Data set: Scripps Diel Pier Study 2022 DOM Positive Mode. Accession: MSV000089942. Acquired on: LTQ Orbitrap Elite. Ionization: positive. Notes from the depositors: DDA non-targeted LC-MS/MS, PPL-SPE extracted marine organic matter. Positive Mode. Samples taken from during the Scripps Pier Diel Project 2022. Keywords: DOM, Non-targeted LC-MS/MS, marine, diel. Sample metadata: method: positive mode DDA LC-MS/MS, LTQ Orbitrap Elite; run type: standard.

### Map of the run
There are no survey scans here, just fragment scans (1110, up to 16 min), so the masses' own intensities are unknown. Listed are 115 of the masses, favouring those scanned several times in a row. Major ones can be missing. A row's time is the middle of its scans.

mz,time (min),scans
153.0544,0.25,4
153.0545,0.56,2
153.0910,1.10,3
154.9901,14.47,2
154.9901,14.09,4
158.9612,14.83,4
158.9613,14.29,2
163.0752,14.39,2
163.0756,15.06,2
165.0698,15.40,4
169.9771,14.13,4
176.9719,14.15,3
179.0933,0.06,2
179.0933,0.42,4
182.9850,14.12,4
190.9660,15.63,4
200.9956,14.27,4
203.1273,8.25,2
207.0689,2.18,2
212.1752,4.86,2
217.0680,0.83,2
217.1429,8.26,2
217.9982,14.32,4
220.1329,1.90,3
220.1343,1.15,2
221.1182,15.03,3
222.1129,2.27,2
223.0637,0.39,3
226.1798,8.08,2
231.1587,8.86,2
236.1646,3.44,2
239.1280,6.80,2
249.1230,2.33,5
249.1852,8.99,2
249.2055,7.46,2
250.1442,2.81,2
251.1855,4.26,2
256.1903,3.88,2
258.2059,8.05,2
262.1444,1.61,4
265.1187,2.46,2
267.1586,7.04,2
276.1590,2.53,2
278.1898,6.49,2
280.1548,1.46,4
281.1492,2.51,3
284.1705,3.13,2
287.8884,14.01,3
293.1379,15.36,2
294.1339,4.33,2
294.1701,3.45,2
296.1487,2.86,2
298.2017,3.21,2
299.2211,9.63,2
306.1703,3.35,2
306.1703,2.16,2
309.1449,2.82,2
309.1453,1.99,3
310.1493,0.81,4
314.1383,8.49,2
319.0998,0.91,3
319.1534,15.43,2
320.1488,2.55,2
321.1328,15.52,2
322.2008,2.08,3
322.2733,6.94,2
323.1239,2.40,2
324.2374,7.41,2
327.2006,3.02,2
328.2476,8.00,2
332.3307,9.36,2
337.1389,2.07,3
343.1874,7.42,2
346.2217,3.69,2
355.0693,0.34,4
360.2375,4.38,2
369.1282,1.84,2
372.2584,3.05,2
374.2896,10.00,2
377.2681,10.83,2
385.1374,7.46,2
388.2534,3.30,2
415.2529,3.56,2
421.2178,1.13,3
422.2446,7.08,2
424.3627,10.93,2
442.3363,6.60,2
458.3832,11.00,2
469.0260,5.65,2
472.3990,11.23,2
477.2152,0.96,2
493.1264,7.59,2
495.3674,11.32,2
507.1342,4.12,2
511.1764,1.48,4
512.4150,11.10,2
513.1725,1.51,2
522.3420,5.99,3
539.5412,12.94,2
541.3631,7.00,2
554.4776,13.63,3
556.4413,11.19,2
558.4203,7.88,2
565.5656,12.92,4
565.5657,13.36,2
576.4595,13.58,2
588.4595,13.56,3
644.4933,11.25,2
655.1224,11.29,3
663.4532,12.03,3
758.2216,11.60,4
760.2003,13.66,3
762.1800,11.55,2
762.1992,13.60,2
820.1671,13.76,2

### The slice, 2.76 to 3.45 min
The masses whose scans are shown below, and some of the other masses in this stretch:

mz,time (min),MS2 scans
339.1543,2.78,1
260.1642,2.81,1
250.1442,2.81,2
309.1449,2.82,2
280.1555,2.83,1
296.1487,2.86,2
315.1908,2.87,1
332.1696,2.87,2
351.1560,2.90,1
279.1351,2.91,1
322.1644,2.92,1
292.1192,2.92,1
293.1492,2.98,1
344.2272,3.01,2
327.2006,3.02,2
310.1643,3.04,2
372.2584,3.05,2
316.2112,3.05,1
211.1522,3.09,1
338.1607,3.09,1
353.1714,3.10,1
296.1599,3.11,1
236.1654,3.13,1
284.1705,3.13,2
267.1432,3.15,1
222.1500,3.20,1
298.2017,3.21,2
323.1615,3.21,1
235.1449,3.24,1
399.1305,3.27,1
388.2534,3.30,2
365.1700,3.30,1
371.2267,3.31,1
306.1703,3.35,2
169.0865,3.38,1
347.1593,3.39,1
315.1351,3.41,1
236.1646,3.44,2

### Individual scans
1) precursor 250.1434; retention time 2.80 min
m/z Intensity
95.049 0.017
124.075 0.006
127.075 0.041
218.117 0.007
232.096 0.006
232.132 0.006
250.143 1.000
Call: Composition C14H20NO3+; not identified further. Confidence 0.99.
Peak formulas, by exact mass:
95.049 = C6H7O+
124.075 = C7H10NO+
127.075 = C7H11O2+
218.117 = C13H16NO2+ (CH4O lost)
232.132 = C14H18NO2+ (H2O lost)
250.143 = precursor

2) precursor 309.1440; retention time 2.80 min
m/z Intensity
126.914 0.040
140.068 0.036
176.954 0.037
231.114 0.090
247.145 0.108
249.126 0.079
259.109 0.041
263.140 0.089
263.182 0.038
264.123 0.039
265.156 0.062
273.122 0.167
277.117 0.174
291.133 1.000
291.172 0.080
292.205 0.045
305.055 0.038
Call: Losses from the precursor: H2O to 291.133, CH4O to 277.117, 2 H2O to 273.122. Ranked ion formulas (unconfirmed): C15H21N2O5+, score 0.88. Top candidate: [M+H]+ of C15H20N2O5. Under C15H21N2O5+: peaks explained: 291.133 C15H19N2O4+, 277.117 C14H17N2O4+, 273.122 C15H17N2O3+. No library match.

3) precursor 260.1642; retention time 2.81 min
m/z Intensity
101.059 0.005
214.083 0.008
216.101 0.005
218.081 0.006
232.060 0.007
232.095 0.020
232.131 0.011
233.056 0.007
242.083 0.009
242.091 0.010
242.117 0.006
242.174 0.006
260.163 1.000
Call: Best ion formula, uncertain: C16H22NO2+.

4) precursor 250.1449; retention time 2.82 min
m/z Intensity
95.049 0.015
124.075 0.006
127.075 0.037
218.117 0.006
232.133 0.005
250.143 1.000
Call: Best ion formula, uncertain: C14H20NO3+. Confidence 0.63.
Peak formulas, by exact mass:
95.049 = C6H7O+
124.075 = C7H10NO+
127.075 = C7H11O2+
218.117 = C13H16NO2+ (CH4O lost)
232.133 = C14H18NO2+ (H2O lost)
250.143 = precursor

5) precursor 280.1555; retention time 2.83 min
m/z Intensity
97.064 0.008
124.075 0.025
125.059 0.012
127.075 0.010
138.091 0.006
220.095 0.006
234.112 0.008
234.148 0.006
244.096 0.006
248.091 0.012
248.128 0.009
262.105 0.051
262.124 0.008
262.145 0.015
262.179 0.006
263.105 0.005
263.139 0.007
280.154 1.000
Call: Likely calcium adduct ion: CaC12H27NO2Na+. Confidence 0.50.

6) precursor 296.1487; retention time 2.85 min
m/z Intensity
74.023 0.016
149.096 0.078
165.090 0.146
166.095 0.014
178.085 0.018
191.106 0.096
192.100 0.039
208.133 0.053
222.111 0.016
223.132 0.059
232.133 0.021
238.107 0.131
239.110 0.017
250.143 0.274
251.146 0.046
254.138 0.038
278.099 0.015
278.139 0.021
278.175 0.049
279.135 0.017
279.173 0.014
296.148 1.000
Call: Likely formula C15H21NO5 ([M+H]+, ion C15H22NO5+). Confidence 0.93.
Peak formulas, by exact mass:
74.023 = C2H4NO2+
149.096 = C10H13O+
165.090 = C10H13O2+
178.085 = C10H12NO2+
191.106 = C12H15O2+
208.133 = C12H18NO2+ (C3H4O3 lost)
222.111 = C12H16NO3+ (C3H6O2 lost)
223.132 = C13H19O3+ (C2H3NO2 lost)
232.133 = C14H18NO2+ (CH2O2 + H2O lost)
238.107 = C12H16NO4+ (C3H6O lost)
250.143 = C14H20NO3+ (CH2O2 lost)
254.138 = C13H20NO4+ (C2H2O lost)
296.148 = precursor

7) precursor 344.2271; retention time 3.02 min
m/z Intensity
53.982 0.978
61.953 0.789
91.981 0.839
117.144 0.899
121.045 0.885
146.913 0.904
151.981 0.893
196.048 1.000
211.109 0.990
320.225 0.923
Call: Composition C14H34NO8+; not identified further. A better scan would help confirm this.

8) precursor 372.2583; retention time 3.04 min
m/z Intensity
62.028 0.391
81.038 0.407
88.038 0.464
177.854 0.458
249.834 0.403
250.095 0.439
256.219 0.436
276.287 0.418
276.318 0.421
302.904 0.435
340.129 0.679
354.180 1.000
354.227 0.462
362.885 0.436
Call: Best ion formula, uncertain: C16H38NO8+. A better scan would help confirm this.

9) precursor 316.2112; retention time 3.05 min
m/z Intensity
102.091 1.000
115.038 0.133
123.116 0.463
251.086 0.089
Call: Best ion formula, uncertain: C16H30NO5+. Confidence 0.58.
Peak formulas, by exact mass:
102.091 = C5H12NO+
115.038 = C5H7O3+
123.116 = C9H15+
Possible structures for C16H29NO5 [M+H]+ (probability):
COC(=O)CCC(=O)OCCN1C(C)(C)CC(O)CC1(C)C, p=0.44
something else, p=0.56

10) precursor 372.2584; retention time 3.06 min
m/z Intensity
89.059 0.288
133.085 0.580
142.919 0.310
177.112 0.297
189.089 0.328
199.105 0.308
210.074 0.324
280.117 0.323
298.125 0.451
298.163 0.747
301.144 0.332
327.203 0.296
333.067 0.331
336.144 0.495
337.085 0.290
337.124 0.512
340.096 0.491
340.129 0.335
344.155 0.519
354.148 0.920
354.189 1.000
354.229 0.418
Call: Composition C16H38NO8+; not identified further. A better scan would help confirm this.

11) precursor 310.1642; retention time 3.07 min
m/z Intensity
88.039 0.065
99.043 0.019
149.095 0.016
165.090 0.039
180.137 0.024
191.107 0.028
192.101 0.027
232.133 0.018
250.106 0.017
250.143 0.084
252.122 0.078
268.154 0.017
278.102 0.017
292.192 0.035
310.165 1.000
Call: Composition C16H24NO5+; not identified further. Confidence 1.00.
Peak formulas, by exact mass:
88.039 = C3H6NO2+
99.043 = C5H7O2+
149.095 = C10H13O+
165.090 = C10H13O2+
180.137 = C11H18NO+
191.107 = C12H15O2+
192.101 = C11H14NO2+
250.106 = C13H16NO4+ (C3H8O lost)
250.143 = C14H20NO3+ (C2H4O2 lost)
252.122 = C13H18NO4+ (C3H6O lost)
268.154 = C14H22NO4+ (C2H2O lost)
310.165 = precursor

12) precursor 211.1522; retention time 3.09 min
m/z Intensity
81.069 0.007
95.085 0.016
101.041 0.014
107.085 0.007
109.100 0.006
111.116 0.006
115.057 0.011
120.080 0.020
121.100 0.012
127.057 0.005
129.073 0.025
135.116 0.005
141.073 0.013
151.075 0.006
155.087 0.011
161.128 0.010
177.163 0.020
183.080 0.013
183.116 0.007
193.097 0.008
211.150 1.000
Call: Losses from the precursor: H2S to 177.163. Small ions: 135.116 C10H15+, 121.100 C9H13+, 111.116 C8H15+, 109.100 C8H13+, 107.085 C8H11+, 95.085 C7H11+, 81.069 C6H9+. No formula scored well. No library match.

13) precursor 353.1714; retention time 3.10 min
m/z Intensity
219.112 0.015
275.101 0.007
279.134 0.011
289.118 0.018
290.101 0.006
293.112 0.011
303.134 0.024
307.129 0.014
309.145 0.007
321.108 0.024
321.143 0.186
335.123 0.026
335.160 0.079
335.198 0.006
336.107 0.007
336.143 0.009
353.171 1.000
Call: Losses from the precursor: H2O to 335.160. Ranked ion formulas (unconfirmed): C17H25N2O6+, score 0.64. Top candidate: [M+H]+ of C17H24N2O6. Under C17H25N2O6+: assigned ions: 336.143 C17H22NO6+, 335.160 C17H23N2O5+, 321.143 C16H21N2O5+, 303.134 C16H19N2O4+, 293.112 C14H17N2O5+, 289.118 C15H17N2O4+, 279.134 C14H19N2O4+, 219.112 C12H15N2O2+. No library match.

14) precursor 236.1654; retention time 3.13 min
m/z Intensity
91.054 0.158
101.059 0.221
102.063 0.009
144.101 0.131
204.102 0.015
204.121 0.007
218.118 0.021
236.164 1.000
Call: Composition C14H22NO2+; not identified further. Confidence 0.99.
Peak formulas, by exact mass:
91.054 = C7H7+
101.059 = C5H9O2+
144.101 = C7H14NO2+ (C7H8 lost)
236.164 = precursor
Possible structures (probability):
benzyl-(4-methoxy-4-oxobutyl)-dimethylazanium, COC(=O)CCC[N+](C)(C)Cc1ccccc1 as [M]+, p=0.24
5-(1-phenylpropan-2-ylamino)pentanoic acid, CC(Cc1ccccc1)NCCCCC(=O)O as [M+H]+, p=0.05
something else, p=0.71

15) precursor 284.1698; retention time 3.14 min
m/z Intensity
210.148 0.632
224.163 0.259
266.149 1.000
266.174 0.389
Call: Best ion formula, uncertain: C11H26NO7+. Another ion of the same compound would help confirm this.

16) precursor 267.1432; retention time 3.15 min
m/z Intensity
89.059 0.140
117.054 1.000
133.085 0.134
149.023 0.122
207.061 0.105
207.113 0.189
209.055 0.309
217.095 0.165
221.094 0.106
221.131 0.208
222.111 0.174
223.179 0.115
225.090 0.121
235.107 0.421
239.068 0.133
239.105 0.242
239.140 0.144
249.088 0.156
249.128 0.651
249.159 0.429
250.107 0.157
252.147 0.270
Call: Small ions: 117.054 C5H9O3+, 89.059 C4H9O2+. No formula scored well. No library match.

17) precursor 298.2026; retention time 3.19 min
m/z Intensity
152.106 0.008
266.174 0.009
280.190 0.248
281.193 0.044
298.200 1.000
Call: Likely formula C16H27NO4 ([M+H]+, ion C16H28NO4+). Confidence 0.72.
Peak formulas, by exact mass:
280.190 = C16H26NO3+ (H2O lost)
298.200 = precursor
Possible structures for C16H27NO4 [M+H]+ (probability):
Valperinol, COC1OC2OC3(CN4CCCCC4)C(O)CC(C2C)C13, p=0.28
something else, p=0.72

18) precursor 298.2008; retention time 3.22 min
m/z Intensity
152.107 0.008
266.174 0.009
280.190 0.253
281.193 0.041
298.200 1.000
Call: Likely formula C16H27NO4 ([M+H]+, ion C16H28NO4+). Confidence 0.74.
Peak formulas, by exact mass:
280.190 = C16H26NO3+ (H2O lost)
298.200 = precursor
Possible structures for C16H27NO4 [M+H]+ (probability):
penicillenol A2, CCCCCCC(C)C(O)=C1C(=O)C(C(C)O)N(C)C1=O, p=0.28
something else, p=0.72

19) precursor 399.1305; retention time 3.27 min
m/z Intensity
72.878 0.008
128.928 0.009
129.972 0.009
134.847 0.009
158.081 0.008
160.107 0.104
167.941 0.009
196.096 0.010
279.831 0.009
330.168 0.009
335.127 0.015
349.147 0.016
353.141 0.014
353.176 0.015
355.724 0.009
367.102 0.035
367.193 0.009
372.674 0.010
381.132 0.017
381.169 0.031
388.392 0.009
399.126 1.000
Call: Losses from the precursor: CH4O to 367.102. Small ions: 160.107 C6H14N3O2+, 158.081 C7H12NO3+. No formula scored well. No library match.

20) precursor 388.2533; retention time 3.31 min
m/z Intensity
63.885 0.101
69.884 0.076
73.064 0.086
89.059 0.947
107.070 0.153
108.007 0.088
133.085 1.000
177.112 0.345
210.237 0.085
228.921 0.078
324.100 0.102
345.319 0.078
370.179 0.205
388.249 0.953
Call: Likely Octaethylene glycol, OCCOCCOCCOCCOCCOCCOCCOCCO (C16H34O9, [M+NH4]+). Confidence 0.82.
Peak formulas, by exact mass:
73.064 = C4H9O+
89.059 = C4H9O2+
107.070 = C4H11O3+
133.085 = C6H13O3+
177.112 = C8H17O4+
388.249 = precursor
Possible structures for C16H34O9 [M+NH4]+ (probability):
Octaethylene glycol, OCCOCCOCCOCCOCCOCCOCCOCCO, p=0.82
something else, p=0.18

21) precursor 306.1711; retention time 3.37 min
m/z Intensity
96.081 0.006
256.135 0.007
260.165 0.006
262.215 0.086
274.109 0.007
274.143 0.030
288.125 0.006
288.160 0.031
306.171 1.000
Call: Losses from the precursor: H2O to 288.160. Small ions: 96.081 C6H10N+. No formula scored well. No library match.

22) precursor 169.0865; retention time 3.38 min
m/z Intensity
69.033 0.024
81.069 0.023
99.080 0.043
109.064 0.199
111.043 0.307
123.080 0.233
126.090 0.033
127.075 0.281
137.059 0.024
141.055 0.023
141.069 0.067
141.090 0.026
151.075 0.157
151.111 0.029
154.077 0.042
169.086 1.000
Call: Likely formula C9H12O3 ([M+H]+, ion C9H13O3+). Confidence 0.83.
Peak formulas, by exact mass:
69.033 = C4H5O+
81.069 = C6H9+ (C3H4O3 lost)
99.080 = C6H11O+ (C3H2O2 lost)
109.064 = C7H9O+ (C2H4O2 lost)
111.043 = C6H7O2+ (C3H6O lost)
123.080 = C8H11O+ (CH2O2 lost)
127.075 = C7H11O2+ (C2H2O lost)
137.059 = C8H9O2+ (CH4O lost)
141.055 = C7H9O3+ (C2H4 lost)
141.090 = C8H13O2+ (CO lost)
151.075 = C9H11O2+ (H2O lost)
169.086 = precursor
Possible structures for C9H12O3 [M+H]+ (probability):
3-methyl-2-(3-oxobutyl)-2H-furan-5-one, CC(=O)CCC1OC(=O)C=C1C, p=0.22
3,5-dimethyl-5-(2-oxopropyl)furan-2-one, CC(=O)CC1(C)C=C(C)C(=O)O1, p=0.04
8-oxaspiro[4.5]decane-7,9-dione, O=C1CC2(CCCC2)CC(=O)O1, p=0.03
something else, p=0.71

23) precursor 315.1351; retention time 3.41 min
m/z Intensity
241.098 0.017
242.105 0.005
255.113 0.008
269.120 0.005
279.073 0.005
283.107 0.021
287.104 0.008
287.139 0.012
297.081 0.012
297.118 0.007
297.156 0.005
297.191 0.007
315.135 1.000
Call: Losses from the precursor: CO to 287.139, CH4O to 283.107, C2H4O2 to 255.113. Ranked ion formulas (unconfirmed): C15H24O5P+, score 0.35; C16H24ClO4+, score 0.10. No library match.

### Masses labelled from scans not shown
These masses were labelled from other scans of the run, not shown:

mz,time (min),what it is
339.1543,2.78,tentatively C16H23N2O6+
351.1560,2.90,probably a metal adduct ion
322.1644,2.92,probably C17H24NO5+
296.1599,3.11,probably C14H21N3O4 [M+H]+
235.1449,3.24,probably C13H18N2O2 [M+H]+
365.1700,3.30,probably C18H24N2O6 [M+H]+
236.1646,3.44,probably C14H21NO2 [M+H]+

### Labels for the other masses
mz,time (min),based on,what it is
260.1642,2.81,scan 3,tentatively C16H22NO2+
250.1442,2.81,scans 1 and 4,C14H20NO3+
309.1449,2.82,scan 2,no label
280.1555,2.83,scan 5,probably a calcium adduct ion
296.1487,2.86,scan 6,probably C15H21NO5 [M+H]+
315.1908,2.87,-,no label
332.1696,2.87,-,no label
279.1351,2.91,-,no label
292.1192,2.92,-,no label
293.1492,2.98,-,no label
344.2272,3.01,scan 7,probably C14H34NO8+
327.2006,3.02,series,"likely an ethoxylated polymer, one of a series with steps of C2H4O"
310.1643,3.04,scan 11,C16H24NO5+
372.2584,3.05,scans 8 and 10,tentatively C16H38NO8+
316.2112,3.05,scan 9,tentatively C16H30NO5+
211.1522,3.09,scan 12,no label
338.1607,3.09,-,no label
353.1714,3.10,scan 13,no label
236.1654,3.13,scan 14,C14H22NO2+
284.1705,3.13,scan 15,"tentatively C11H26NO7+, in a PEG-type series, so probably a contaminant"
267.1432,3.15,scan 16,no label
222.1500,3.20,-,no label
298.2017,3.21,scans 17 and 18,probably C16H27NO4 [M+H]+
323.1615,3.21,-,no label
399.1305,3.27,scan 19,no label
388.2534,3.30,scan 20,"likely Octaethylene glycol, C16H34O9 [M+NH4]+, usually a lab contaminant"
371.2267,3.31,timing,"probably [M+H]+ of the molecule that gives 388.2534 (likely Octaethylene glycol), usually a lab contaminant"
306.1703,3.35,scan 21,no label
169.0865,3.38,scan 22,probably C9H12O3 [M+H]+
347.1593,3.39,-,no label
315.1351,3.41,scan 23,no label

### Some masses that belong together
- At 3.30 min, 2 masses probably come from one molecule, likely Octaethylene glycol (C16H34O9), usually a lab contaminant: 388.2534 [M+NH4]+ and 371.2267 [M+H]+.